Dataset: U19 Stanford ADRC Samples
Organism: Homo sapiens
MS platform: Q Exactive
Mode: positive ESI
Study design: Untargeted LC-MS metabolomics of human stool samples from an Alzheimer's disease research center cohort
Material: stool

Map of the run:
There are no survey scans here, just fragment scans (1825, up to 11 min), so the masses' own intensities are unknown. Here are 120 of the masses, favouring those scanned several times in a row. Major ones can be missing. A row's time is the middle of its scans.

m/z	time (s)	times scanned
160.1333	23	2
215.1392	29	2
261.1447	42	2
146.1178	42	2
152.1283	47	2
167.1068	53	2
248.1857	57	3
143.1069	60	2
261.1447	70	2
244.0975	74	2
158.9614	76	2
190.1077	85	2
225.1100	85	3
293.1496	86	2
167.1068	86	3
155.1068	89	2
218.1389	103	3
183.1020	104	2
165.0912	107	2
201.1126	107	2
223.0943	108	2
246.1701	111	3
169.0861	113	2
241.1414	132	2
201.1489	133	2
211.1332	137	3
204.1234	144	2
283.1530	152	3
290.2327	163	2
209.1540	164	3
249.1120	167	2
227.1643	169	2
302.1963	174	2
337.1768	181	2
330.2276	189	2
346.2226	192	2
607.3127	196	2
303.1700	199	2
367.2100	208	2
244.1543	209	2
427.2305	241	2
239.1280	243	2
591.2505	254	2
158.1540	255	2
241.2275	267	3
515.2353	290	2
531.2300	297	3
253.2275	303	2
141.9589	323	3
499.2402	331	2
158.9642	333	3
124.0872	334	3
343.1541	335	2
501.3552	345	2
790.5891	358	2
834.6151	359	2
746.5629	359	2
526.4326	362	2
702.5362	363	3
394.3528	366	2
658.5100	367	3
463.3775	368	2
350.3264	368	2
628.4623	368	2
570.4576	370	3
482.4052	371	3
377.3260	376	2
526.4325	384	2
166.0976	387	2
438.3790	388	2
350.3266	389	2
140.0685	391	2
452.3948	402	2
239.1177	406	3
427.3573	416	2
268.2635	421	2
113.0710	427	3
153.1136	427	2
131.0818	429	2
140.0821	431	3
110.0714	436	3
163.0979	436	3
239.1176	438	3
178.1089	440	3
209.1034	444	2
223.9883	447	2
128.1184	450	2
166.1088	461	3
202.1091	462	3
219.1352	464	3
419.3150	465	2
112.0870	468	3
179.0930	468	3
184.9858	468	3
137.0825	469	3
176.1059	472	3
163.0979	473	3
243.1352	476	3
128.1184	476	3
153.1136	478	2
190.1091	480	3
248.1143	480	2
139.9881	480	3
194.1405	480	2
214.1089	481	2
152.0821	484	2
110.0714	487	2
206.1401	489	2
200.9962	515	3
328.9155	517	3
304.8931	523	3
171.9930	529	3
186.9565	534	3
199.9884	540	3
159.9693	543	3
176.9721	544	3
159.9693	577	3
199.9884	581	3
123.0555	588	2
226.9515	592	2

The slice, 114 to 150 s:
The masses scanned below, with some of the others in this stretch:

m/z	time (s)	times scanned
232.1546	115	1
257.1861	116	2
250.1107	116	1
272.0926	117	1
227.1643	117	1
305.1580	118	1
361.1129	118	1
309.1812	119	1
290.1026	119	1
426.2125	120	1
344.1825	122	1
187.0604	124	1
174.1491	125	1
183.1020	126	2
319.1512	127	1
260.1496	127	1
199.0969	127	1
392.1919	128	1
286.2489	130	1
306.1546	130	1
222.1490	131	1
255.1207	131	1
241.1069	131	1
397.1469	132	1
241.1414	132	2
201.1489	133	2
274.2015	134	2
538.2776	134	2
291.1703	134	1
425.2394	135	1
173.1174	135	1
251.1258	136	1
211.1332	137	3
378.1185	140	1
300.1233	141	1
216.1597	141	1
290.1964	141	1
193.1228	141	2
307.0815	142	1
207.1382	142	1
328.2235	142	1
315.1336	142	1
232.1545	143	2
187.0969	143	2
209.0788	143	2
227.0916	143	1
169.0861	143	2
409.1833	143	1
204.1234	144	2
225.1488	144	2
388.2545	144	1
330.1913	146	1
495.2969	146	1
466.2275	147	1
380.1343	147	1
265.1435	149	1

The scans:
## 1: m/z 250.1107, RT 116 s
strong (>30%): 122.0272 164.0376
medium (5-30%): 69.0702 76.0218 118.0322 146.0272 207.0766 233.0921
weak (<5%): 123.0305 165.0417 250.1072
Likely formula C10H19NO4S ([M+H]+, ion C10H20NO4S+). (p = 0.97). Likely class: Carboxylic acids and derivatives.
Possible structures for C10H19NO4S [M+H]+ (probability):
- N-acetylfelinine*, CC(=O)NC(CSC(C)(C)CCO)C(=O)O, p=0.17
- CC(=O)NC(CSCCC(C)(C)O)C(=O)O, p=0.04
- none of these, p=0.79
Peaks:
- m/z 164.0376 C5H10NO3S+
- m/z 146.0272 C5H8NO2S+
- m/z 122.0272 C3H8NO2S+
- m/z 118.0322 C4H8NOS+
- m/z 76.0218 C2H6NS+
- m/z 69.0702 C5H9+

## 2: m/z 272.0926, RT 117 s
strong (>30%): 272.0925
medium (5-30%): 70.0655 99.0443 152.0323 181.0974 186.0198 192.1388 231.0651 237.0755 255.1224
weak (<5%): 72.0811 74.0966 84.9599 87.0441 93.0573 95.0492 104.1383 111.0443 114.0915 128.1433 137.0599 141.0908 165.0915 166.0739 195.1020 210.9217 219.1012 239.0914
Appears at about the same time as scan 1, and together they fit one molecule, C10H19NO4S, as [M+H]+ there and [M+Na]+ here. The ion is then C10H19NNaO4S+.
Peaks:
- m/z 272.0925 precursor
- m/z 186.0198 C5H9NNaO3S+
- m/z 165.0915 C10H13O2+
- m/z 152.0323 C5H7NNaO3+
- m/z 141.0908 C8H13O2+
- m/z 137.0599 C8H9O2+
- m/z 128.1433 C8H18N+
- m/z 114.0915 C6H12NO+
- m/z 111.0443 C6H7O2+
- m/z 99.0443 C5H7O2+
- m/z 95.0492 C6H7O+
- m/z 93.0573 C6H7N+•
- m/z 87.0441 C4H7O2+
- m/z 74.0966 C4H12N+
- m/z 72.0811 C4H10N+
- m/z 70.0655 C4H8N+

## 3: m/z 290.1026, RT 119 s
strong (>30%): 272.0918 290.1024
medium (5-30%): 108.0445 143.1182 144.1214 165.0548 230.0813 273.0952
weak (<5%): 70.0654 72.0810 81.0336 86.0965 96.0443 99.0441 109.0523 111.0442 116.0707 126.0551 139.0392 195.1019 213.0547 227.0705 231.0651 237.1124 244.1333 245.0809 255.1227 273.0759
Composition C15H16NO5+; not identified further. (p = 0.98).
Peaks:
- m/z 290.1024 precursor
- m/z 273.0759 C15H13O5+
- m/z 272.0918 C15H14NO4+
- m/z 231.0651 C13H11O4+
- m/z 230.0813 C13H12NO3+
- m/z 227.0705 C14H11O3+
- m/z 165.0548 C9H9O3+
- m/z 139.0392 C7H7O3+
- m/z 126.0551 C6H8NO2+
- m/z 116.0707 C5H10NO2+
- m/z 108.0445 C6H6NO+
- m/z 99.0441 C5H7O2+
- m/z 81.0336 C5H5O+
- m/z 72.0810 C4H10N+
- m/z 70.0654 C4H8N+

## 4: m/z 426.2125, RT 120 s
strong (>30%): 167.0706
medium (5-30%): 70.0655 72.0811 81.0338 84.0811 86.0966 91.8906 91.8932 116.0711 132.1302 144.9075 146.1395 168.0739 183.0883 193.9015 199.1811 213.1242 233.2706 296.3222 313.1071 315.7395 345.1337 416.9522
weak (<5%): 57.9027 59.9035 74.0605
Composition C21H32NO8+; not identified further. (p = 0.96).
Peaks:
- m/z 345.1337 C19H21O6+
- m/z 313.1071 C18H17O5+
- m/z 167.0706 C9H11O3+
- m/z 81.0338 C5H5O+

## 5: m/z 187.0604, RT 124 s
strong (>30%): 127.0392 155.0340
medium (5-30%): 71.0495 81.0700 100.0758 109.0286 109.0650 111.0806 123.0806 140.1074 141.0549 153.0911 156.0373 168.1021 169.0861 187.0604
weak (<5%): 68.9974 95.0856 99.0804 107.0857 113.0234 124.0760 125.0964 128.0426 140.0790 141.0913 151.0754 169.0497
Likely formula C8H10O5 ([M+H]+, ion C8H11O5+). (p = 0.76).
Possible structures for C8H10O5 [M+H]+ (probability):
- methyl 2-(3-methoxy-5-oxo-2H-furan-2-yl)acetate, COC(=O)CC1OC(=O)C=C1OC, p=0.33
- methyl 2-(4-hydroxy-3-methyl-5-oxo-2H-furan-2-yl)acetate, COC(=O)CC1OC(=O)C(O)=C1C, p=0.04
- methyl 3-(2,5-dioxooxolan-3-yl)propanoate, COC(=O)CCC1CC(=O)OC1=O, p=0.03
- none of these, p=0.60
Peaks:
- m/z 187.0604 precursor
- m/z 155.0340 C7H7O4+
- m/z 141.0549 C7H9O3+
- m/z 127.0392 C6H7O3+
- m/z 109.0650 C7H9O+
- m/z 109.0286 C6H5O2+
- m/z 81.0700 C6H9+
- m/z 71.0495 C4H7O+

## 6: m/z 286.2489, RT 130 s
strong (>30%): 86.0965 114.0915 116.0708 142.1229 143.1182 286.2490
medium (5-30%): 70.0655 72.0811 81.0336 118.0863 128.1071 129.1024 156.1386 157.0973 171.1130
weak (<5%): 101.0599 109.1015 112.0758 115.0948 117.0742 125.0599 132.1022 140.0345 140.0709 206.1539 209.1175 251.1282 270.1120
Best ion formula, uncertain: C15H32N3O2+. (p = 0.81).
Peaks:
- m/z 286.2490 precursor
- m/z 171.1130 C8H15N2O2+
- m/z 157.0973 C7H13N2O2+
- m/z 156.1386 C9H18NO+
- m/z 143.1182 C7H15N2O+
- m/z 142.1229 C8H16NO+
- m/z 140.0709 C7H10NO2+
- m/z 132.1022 C6H14NO2+
- m/z 129.1024 C6H13N2O+
- m/z 128.1071 C7H14NO+
- m/z 125.0599 C7H9O2+
- m/z 118.0863 C5H12NO2+
- m/z 116.0708 C5H10NO2+
- m/z 114.0915 C6H12NO+
- m/z 112.0758 C6H10NO+
- m/z 101.0599 C5H9O2+
- m/z 86.0965 C5H12N+
- m/z 81.0336 C5H5O+
- m/z 72.0811 C4H10N+
- m/z 70.0655 C4H8N+

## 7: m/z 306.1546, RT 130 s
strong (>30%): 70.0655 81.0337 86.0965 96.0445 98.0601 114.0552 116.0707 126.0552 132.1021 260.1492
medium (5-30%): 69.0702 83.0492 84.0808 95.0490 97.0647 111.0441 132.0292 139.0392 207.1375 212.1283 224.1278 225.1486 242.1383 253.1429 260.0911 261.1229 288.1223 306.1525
Likely formula C13H23NO7 ([M+H]+, ion C13H24NO7+). (p = 0.96). Likely class: Carboxylic acids and derivatives.
Possible structures for C13H23NO7 [M+H]+ (probability):
- CCC(C)C(NC(=O)C1(O)CC(O)C(O)C(O)C1)C(=O)O, p=0.15
- CC(C)CC(NC(=O)C1(O)CC(O)C(O)C(O)C1)C(=O)O (in silico), p=0.03
- none of these, p=0.82
Peaks:
- m/z 306.1525 precursor
- m/z 260.1492 C12H22NO5+
- m/z 242.1383 C12H20NO4+
- m/z 224.1278 C12H18NO3+
- m/z 212.1283 C11H18NO3+
- m/z 139.0392 C7H7O3+
- m/z 132.1021 C6H14NO2+
- m/z 132.0292 C4H6NO4+
- m/z 126.0552 C6H8NO2+
- m/z 116.0707 C5H10NO2+
- m/z 114.0552 C5H8NO2+
- m/z 111.0441 C6H7O2+
- m/z 98.0601 C5H8NO+
- m/z 97.0647 C6H9O+
- m/z 96.0445 C5H6NO+
- m/z 95.0490 C6H7O+
- m/z 86.0965 C5H12N+
- m/z 84.0808 C5H10N+
- m/z 83.0492 C5H7O+
- m/z 81.0337 C5H5O+
- m/z 70.0655 C4H8N+
- m/z 69.0702 C5H9+

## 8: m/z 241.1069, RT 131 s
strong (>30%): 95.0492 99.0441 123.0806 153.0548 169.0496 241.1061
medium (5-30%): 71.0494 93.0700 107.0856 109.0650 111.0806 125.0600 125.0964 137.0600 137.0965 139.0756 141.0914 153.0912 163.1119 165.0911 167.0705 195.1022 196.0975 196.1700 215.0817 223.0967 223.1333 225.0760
Composition C12H17O5+; not identified further. (p = 0.98).
Peaks:
- m/z 241.1061 precursor
- m/z 225.0760 C11H13O5+
- m/z 223.0967 C12H15O4+
- m/z 195.1022 C11H15O3+
- m/z 169.0496 C8H9O4+
- m/z 167.0705 C9H11O3+
- m/z 165.0911 C10H13O2+
- m/z 163.1119 C11H15O+
- m/z 153.0912 C9H13O2+
- m/z 153.0548 C8H9O3+
- m/z 141.0914 C8H13O2+
- m/z 139.0756 C8H11O2+
- m/z 137.0965 C9H13O+
- m/z 137.0600 C8H9O2+
- m/z 125.0964 C8H13O+
- m/z 125.0600 C7H9O2+
- m/z 123.0806 C8H11O+
- m/z 111.0806 C7H11O+
- m/z 109.0650 C7H9O+
- m/z 107.0856 C8H11+
- m/z 99.0441 C5H7O2+
- m/z 95.0492 C6H7O+
- m/z 93.0700 C7H9+
- m/z 71.0494 C4H7O+

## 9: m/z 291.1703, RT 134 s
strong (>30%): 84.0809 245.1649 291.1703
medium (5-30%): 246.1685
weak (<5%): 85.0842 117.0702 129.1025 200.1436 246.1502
Likely formula C16H22N2O3 ([M+H]+, ion C16H23N2O3+). (p = 0.86). Likely class: Carboxylic acids and derivatives.
Possible structures for C16H22N2O3 [M+H]+ (probability):
- O=C(O)C(CCc1ccccc1)NC1CCCCNC1=O (in silico), p=0.15
- none of these, p=0.85
Peaks:
- m/z 291.1703 precursor
- m/z 245.1649 C15H21N2O+
- m/z 129.1025 C6H13N2O+
- m/z 84.0809 C5H10N+

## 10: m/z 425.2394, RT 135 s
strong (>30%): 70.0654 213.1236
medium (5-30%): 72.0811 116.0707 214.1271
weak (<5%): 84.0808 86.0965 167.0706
Composition C20H33N4O6+; not identified further. (p = 0.99). Likely class: Polypeptides.
Peaks:
- m/z 213.1236 C10H17N2O3+
- m/z 116.0707 C5H10NO2+
- m/z 72.0811 C4H10N+
- m/z 70.0654 C4H8N+

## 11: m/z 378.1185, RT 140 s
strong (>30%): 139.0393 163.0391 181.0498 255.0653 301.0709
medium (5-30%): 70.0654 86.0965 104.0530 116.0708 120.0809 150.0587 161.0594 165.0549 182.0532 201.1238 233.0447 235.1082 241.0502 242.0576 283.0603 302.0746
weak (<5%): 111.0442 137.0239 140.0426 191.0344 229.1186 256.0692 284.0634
Composition C18H20NO8+; not identified further. (p = 0.98).
Peaks:
- m/z 301.0709 C16H13O6+
- m/z 283.0603 C16H11O5+
- m/z 255.0653 C15H11O4+
- m/z 241.0502 C14H9O4+
- m/z 233.0447 C12H9O5+
- m/z 191.0344 C10H7O4+
- m/z 181.0498 C9H9O4+
- m/z 165.0549 C9H9O3+
- m/z 163.0391 C9H7O3+
- m/z 161.0594 C10H9O2+
- m/z 139.0393 C7H7O3+
- m/z 137.0239 C7H5O3+
- m/z 111.0442 C6H7O2+

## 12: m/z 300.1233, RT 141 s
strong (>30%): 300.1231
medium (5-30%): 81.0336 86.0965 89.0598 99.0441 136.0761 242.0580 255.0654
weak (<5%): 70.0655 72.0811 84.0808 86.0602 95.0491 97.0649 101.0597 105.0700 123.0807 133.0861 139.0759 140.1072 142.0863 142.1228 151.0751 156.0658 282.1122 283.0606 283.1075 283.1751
Composition C17H18NO4+; not identified further. (p = 1.00).
Possible structures for C17H17NO4 [M+H]+ (probability):
- n-trans-caffeoyltyramine, O=C(C=Cc1ccc(O)c(O)c1)NCCc1ccc(O)cc1, p=0.14
- none of these, p=0.86
Peaks:
- m/z 300.1231 precursor
- m/z 282.1122 C17H16NO3+
- m/z 255.0654 C15H11O4+
- m/z 242.0580 C14H10O4+•
- m/z 156.0658 C7H10NO3+
- m/z 151.0751 C9H11O2+
- m/z 142.0863 C7H12NO2+
- m/z 139.0759 C8H11O2+
- m/z 136.0761 C8H10NO+
- m/z 123.0807 C8H11O+
- m/z 105.0700 C8H9+
- m/z 101.0597 C5H9O2+
- m/z 99.0441 C5H7O2+
- m/z 97.0649 C6H9O+
- m/z 95.0491 C6H7O+
- m/z 86.0965 C5H12N+
- m/z 86.0602 C4H8NO+
- m/z 84.0808 C5H10N+
- m/z 81.0336 C5H5O+
- m/z 72.0811 C4H10N+
- m/z 70.0655 C4H8N+

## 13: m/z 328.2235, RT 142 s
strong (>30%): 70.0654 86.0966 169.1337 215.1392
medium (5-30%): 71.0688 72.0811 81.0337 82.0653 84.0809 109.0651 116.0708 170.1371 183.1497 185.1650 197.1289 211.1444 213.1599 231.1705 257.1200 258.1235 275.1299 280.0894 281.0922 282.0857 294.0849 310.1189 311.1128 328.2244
Likely formula C16H29N3O4 ([M+H]+, ion C16H30N3O4+). (p = 0.94).
Peaks:
- m/z 328.2244 precursor
- m/z 231.1705 C11H23N2O3+
- m/z 215.1392 C10H19N2O3+
- m/z 213.1599 C11H21N2O2+
- m/z 211.1444 C11H19N2O2+
- m/z 197.1289 C10H17N2O2+
- m/z 185.1650 C10H21N2O+
- m/z 183.1497 C10H19N2O+
- m/z 169.1337 C9H17N2O+
- m/z 116.0708 C5H10NO2+
- m/z 109.0651 C7H9O+
- m/z 86.0966 C5H12N+
- m/z 84.0809 C5H10N+
- m/z 82.0653 C5H8N+
- m/z 81.0337 C5H5O+
- m/z 72.0811 C4H10N+
- m/z 70.0654 C4H8N+

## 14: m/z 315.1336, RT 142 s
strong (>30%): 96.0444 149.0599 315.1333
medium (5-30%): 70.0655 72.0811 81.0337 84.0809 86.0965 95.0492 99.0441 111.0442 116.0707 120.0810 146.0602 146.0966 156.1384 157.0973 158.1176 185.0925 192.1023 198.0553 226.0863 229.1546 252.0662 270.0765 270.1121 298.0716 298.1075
Likely formula C17H18N2O4 ([M+H]+, ion C17H19N2O4+). (p = 0.81).
Peaks:
- m/z 315.1333 precursor
- m/z 298.1075 C17H16NO4+
- m/z 270.1121 C16H16NO3+
- m/z 270.0765 C15H12NO4+
- m/z 252.0662 C15H10NO3+
- m/z 226.0863 C14H12NO2+
- m/z 198.0553 C12H8NO2+
- m/z 192.1023 C11H14NO2+
- m/z 185.0925 C8H13N2O3+
- m/z 157.0973 C7H13N2O2+
- m/z 149.0599 C9H9O2+
- m/z 146.0966 C10H12N+
- m/z 146.0602 C9H8NO+
- m/z 120.0810 C8H10N+
- m/z 116.0707 C5H10NO2+
- m/z 111.0442 C6H7O2+
- m/z 99.0441 C5H7O2+
- m/z 96.0444 C5H6NO+
- m/z 95.0492 C6H7O+
- m/z 86.0965 C5H12N+
- m/z 84.0809 C5H10N+
- m/z 81.0337 C5H5O+
- m/z 72.0811 C4H10N+
- m/z 70.0655 C4H8N+

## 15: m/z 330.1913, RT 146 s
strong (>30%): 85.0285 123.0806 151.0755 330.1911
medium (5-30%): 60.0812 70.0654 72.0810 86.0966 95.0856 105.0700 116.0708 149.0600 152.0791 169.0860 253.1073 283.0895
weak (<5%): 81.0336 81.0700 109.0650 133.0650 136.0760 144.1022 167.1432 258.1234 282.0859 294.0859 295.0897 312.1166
Lipid: CAR 9:2;O2 (C16H27NO6, [M+H]+).
Peaks:
- m/z 330.1911 precursor
- m/z 253.1073 C13H17O5+
- m/z 169.0860 C9H13O3+
- m/z 167.1432 C11H19O+
- m/z 151.0755 C9H11O2+
- m/z 149.0600 C9H9O2+
- m/z 144.1022 C7H14NO2+
- m/z 136.0760 C8H10NO+
- m/z 133.0650 C9H9O+
- m/z 123.0806 C8H11O+
- m/z 116.0708 C5H10NO2+
- m/z 109.0650 C7H9O+
- m/z 105.0700 C8H9+
- m/z 95.0856 C7H11+
- m/z 86.0966 C5H12N+
- m/z 85.0285 C4H5O2+
- m/z 81.0700 C6H9+
- m/z 81.0336 C5H5O+
- m/z 72.0810 C4H10N+
- m/z 70.0654 C4H8N+
- m/z 60.0812 C3H10N+

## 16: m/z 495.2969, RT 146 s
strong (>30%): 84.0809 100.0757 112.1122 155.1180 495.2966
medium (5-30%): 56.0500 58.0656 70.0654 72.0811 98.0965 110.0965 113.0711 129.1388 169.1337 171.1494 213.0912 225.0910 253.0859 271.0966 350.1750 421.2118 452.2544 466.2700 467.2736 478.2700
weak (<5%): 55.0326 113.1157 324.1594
Likely formula C28H38N4O4 ([M+H]+, ion C28H39N4O4+). (p = 0.95).
Possible structures for C28H38N4O4 [M+H]+ (probability):
- O=C1CC2NCCCNCCCCN(CCCN1)C(=O)CCc1ccc(O)c(c1)Oc1ccc2cc1 (in silico), p=0.17
- O=C1CC2NCCCNCCCCN(CCCN1)C(=O)C(Cc1ccc(O)cc1)c1cc2ccc1O (in silico), p=0.03
- none of these, p=0.80
Peaks:
- m/z 495.2966 precursor
- m/z 478.2700 C28H36N3O4+
- m/z 466.2700 C27H36N3O4+
- m/z 452.2544 C26H34N3O4+
- m/z 421.2118 C25H29N2O4+
- m/z 350.1750 C22H24NO3+
- m/z 324.1594 C20H22NO3+
- m/z 271.0966 C16H15O4+
- m/z 253.0859 C16H13O3+
- m/z 225.0910 C15H13O2+
- m/z 213.0912 C14H13O2+
- m/z 171.1494 C9H19N2O+
- m/z 169.1337 C9H17N2O+
- m/z 155.1180 C8H15N2O+
- m/z 129.1388 C7H17N2+
- m/z 113.0711 C5H9N2O+
- m/z 112.1122 C7H14N+
- m/z 110.0965 C7H12N+
- m/z 100.0757 C5H10NO+
- m/z 98.0965 C6H12N+
- m/z 84.0809 C5H10N+
- m/z 72.0811 C4H10N+
- m/z 70.0654 C4H8N+
- m/z 58.0656 C3H8N+
- m/z 56.0500 C3H6N+

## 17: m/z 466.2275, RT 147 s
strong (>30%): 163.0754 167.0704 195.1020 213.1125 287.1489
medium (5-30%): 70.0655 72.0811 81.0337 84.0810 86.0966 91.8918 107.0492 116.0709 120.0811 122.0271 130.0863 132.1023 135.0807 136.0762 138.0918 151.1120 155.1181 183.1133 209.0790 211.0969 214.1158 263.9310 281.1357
Best ion formula, uncertain: C20H36NO11+. Another ion of the same compound would help confirm this. (p = 0.57).
Peaks:
- m/z 287.1489 C14H23O6+
- m/z 213.1125 C11H17O4+
- m/z 211.0969 C11H15O4+
- m/z 195.1020 C11H15O3+
- m/z 167.0704 C9H11O3+
- m/z 163.0754 C10H11O2+
- m/z 151.1120 C10H15O+
- m/z 135.0807 C9H11O+
- m/z 107.0492 C7H7O+
- m/z 81.0337 C5H5O+

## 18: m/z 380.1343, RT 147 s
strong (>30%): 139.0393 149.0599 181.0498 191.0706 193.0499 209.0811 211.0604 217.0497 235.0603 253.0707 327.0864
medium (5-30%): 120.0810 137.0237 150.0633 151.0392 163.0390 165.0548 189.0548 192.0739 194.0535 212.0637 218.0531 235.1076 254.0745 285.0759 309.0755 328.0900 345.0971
Likely formula C18H18O8 ([M+NH4]+, ion C18H22NO8+). (p = 0.99).
Peaks:
- m/z 345.0971 C18H17O7+
- m/z 327.0864 C18H15O6+
- m/z 309.0755 C18H13O5+
- m/z 285.0759 C16H13O5+
- m/z 253.0707 C12H13O6+
- m/z 235.0603 C12H11O5+
- m/z 217.0497 C12H9O4+
- m/z 211.0604 C10H11O5+
- m/z 209.0811 C11H13O4+
- m/z 193.0499 C10H9O4+
- m/z 191.0706 C11H11O3+
- m/z 189.0548 C11H9O3+
- m/z 181.0498 C9H9O4+
- m/z 165.0548 C9H9O3+
- m/z 163.0390 C9H7O3+
- m/z 151.0392 C8H7O3+
- m/z 149.0599 C9H9O2+
- m/z 139.0393 C7H7O3+
- m/z 137.0237 C7H5O3+

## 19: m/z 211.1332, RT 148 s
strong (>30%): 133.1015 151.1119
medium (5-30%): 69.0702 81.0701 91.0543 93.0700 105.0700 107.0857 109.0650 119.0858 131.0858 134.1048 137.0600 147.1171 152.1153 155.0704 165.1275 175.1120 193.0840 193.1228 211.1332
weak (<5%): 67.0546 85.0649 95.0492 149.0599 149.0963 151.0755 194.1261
Putatively Jasmonic acid (C12H18O3, [M+H]+): C1(CC=CCC)C(=O)CCC1CC(=O)O. Class: Fatty Acyls.
Peaks:
- m/z 211.1332 precursor
- m/z 193.1228 C12H17O2+
- m/z 175.1120 C12H15O+
- m/z 165.1275 C11H17O+
- m/z 155.0704 C8H11O3+
- m/z 151.1119 C10H15O+
- m/z 151.0755 C9H11O2+
- m/z 149.0963 C10H13O+
- m/z 147.1171 C11H15+
- m/z 137.0600 C8H9O2+
- m/z 133.1015 C10H13+
- m/z 131.0858 C10H11+
- m/z 119.0858 C9H11+
- m/z 109.0650 C7H9O+
- m/z 107.0857 C8H11+
- m/z 105.0700 C8H9+
- m/z 95.0492 C6H7O+
- m/z 93.0700 C7H9+
- m/z 91.0543 C7H7+
- m/z 85.0649 C5H9O+
- m/z 81.0701 C6H9+
- m/z 69.0702 C5H9+
- m/z 67.0546 C5H7+

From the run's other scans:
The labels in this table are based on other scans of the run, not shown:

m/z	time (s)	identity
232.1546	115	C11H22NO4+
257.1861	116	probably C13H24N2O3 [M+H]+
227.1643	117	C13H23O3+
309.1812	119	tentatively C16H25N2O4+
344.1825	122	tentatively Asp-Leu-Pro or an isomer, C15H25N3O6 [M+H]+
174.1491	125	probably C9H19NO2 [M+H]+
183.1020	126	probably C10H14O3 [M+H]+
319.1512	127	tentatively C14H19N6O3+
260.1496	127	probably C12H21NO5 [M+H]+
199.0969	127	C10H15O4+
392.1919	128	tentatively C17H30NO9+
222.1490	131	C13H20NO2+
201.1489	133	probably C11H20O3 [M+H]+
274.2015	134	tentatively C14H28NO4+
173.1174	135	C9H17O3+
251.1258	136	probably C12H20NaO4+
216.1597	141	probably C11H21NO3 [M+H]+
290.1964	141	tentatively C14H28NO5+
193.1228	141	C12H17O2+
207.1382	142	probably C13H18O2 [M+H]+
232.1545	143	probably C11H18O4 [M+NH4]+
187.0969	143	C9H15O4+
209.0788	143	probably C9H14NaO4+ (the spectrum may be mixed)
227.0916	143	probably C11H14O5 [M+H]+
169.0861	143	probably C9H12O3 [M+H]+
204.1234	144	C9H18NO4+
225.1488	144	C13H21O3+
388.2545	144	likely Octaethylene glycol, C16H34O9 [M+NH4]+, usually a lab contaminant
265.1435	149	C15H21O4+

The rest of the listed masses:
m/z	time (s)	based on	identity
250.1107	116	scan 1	probably C10H19NO4S [M+H]+
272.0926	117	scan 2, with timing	probably [M+Na]+ of the molecule that gives 250.1107 (C10H19NO4S)
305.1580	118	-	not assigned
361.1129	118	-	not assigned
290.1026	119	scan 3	C15H16NO5+
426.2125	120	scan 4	C21H32NO8+
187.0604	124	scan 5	probably C8H10O5 [M+H]+
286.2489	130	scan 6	tentatively C15H32N3O2+
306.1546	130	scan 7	probably C13H23NO7 [M+H]+
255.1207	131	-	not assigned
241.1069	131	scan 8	C12H17O5+
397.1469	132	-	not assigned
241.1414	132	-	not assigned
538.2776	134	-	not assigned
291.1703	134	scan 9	probably C16H22N2O3 [M+H]+
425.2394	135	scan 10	C20H33N4O6+
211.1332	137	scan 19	putatively Jasmonic acid, C12H18O3 [M+H]+
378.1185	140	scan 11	C18H20NO8+
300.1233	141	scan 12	C17H18NO4+
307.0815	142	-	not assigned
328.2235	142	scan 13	probably C16H29N3O4 [M+H]+
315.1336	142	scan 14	probably C17H18N2O4 [M+H]+
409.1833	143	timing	probably [M+K]+ of the molecule that gives 388.2545 (likely Octaethylene glycol), usually a lab contaminant
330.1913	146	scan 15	CAR 9:2;O2, C16H27NO6 [M+H]+
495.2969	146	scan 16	probably C28H38N4O4 [M+H]+
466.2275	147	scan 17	tentatively C20H36NO11+
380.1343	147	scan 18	probably C18H18O8 [M+NH4]+

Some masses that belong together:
- At 116 s, 2 masses probably come from one molecule, C10H19NO4S: 250.1107 [M+H]+ and 272.0926 [M+Na]+.
- At 144 s, 2 masses probably come from one molecule, likely Octaethylene glycol (C16H34O9), usually a lab contaminant: 388.2545 [M+NH4]+ and 409.1833 [M+K]+.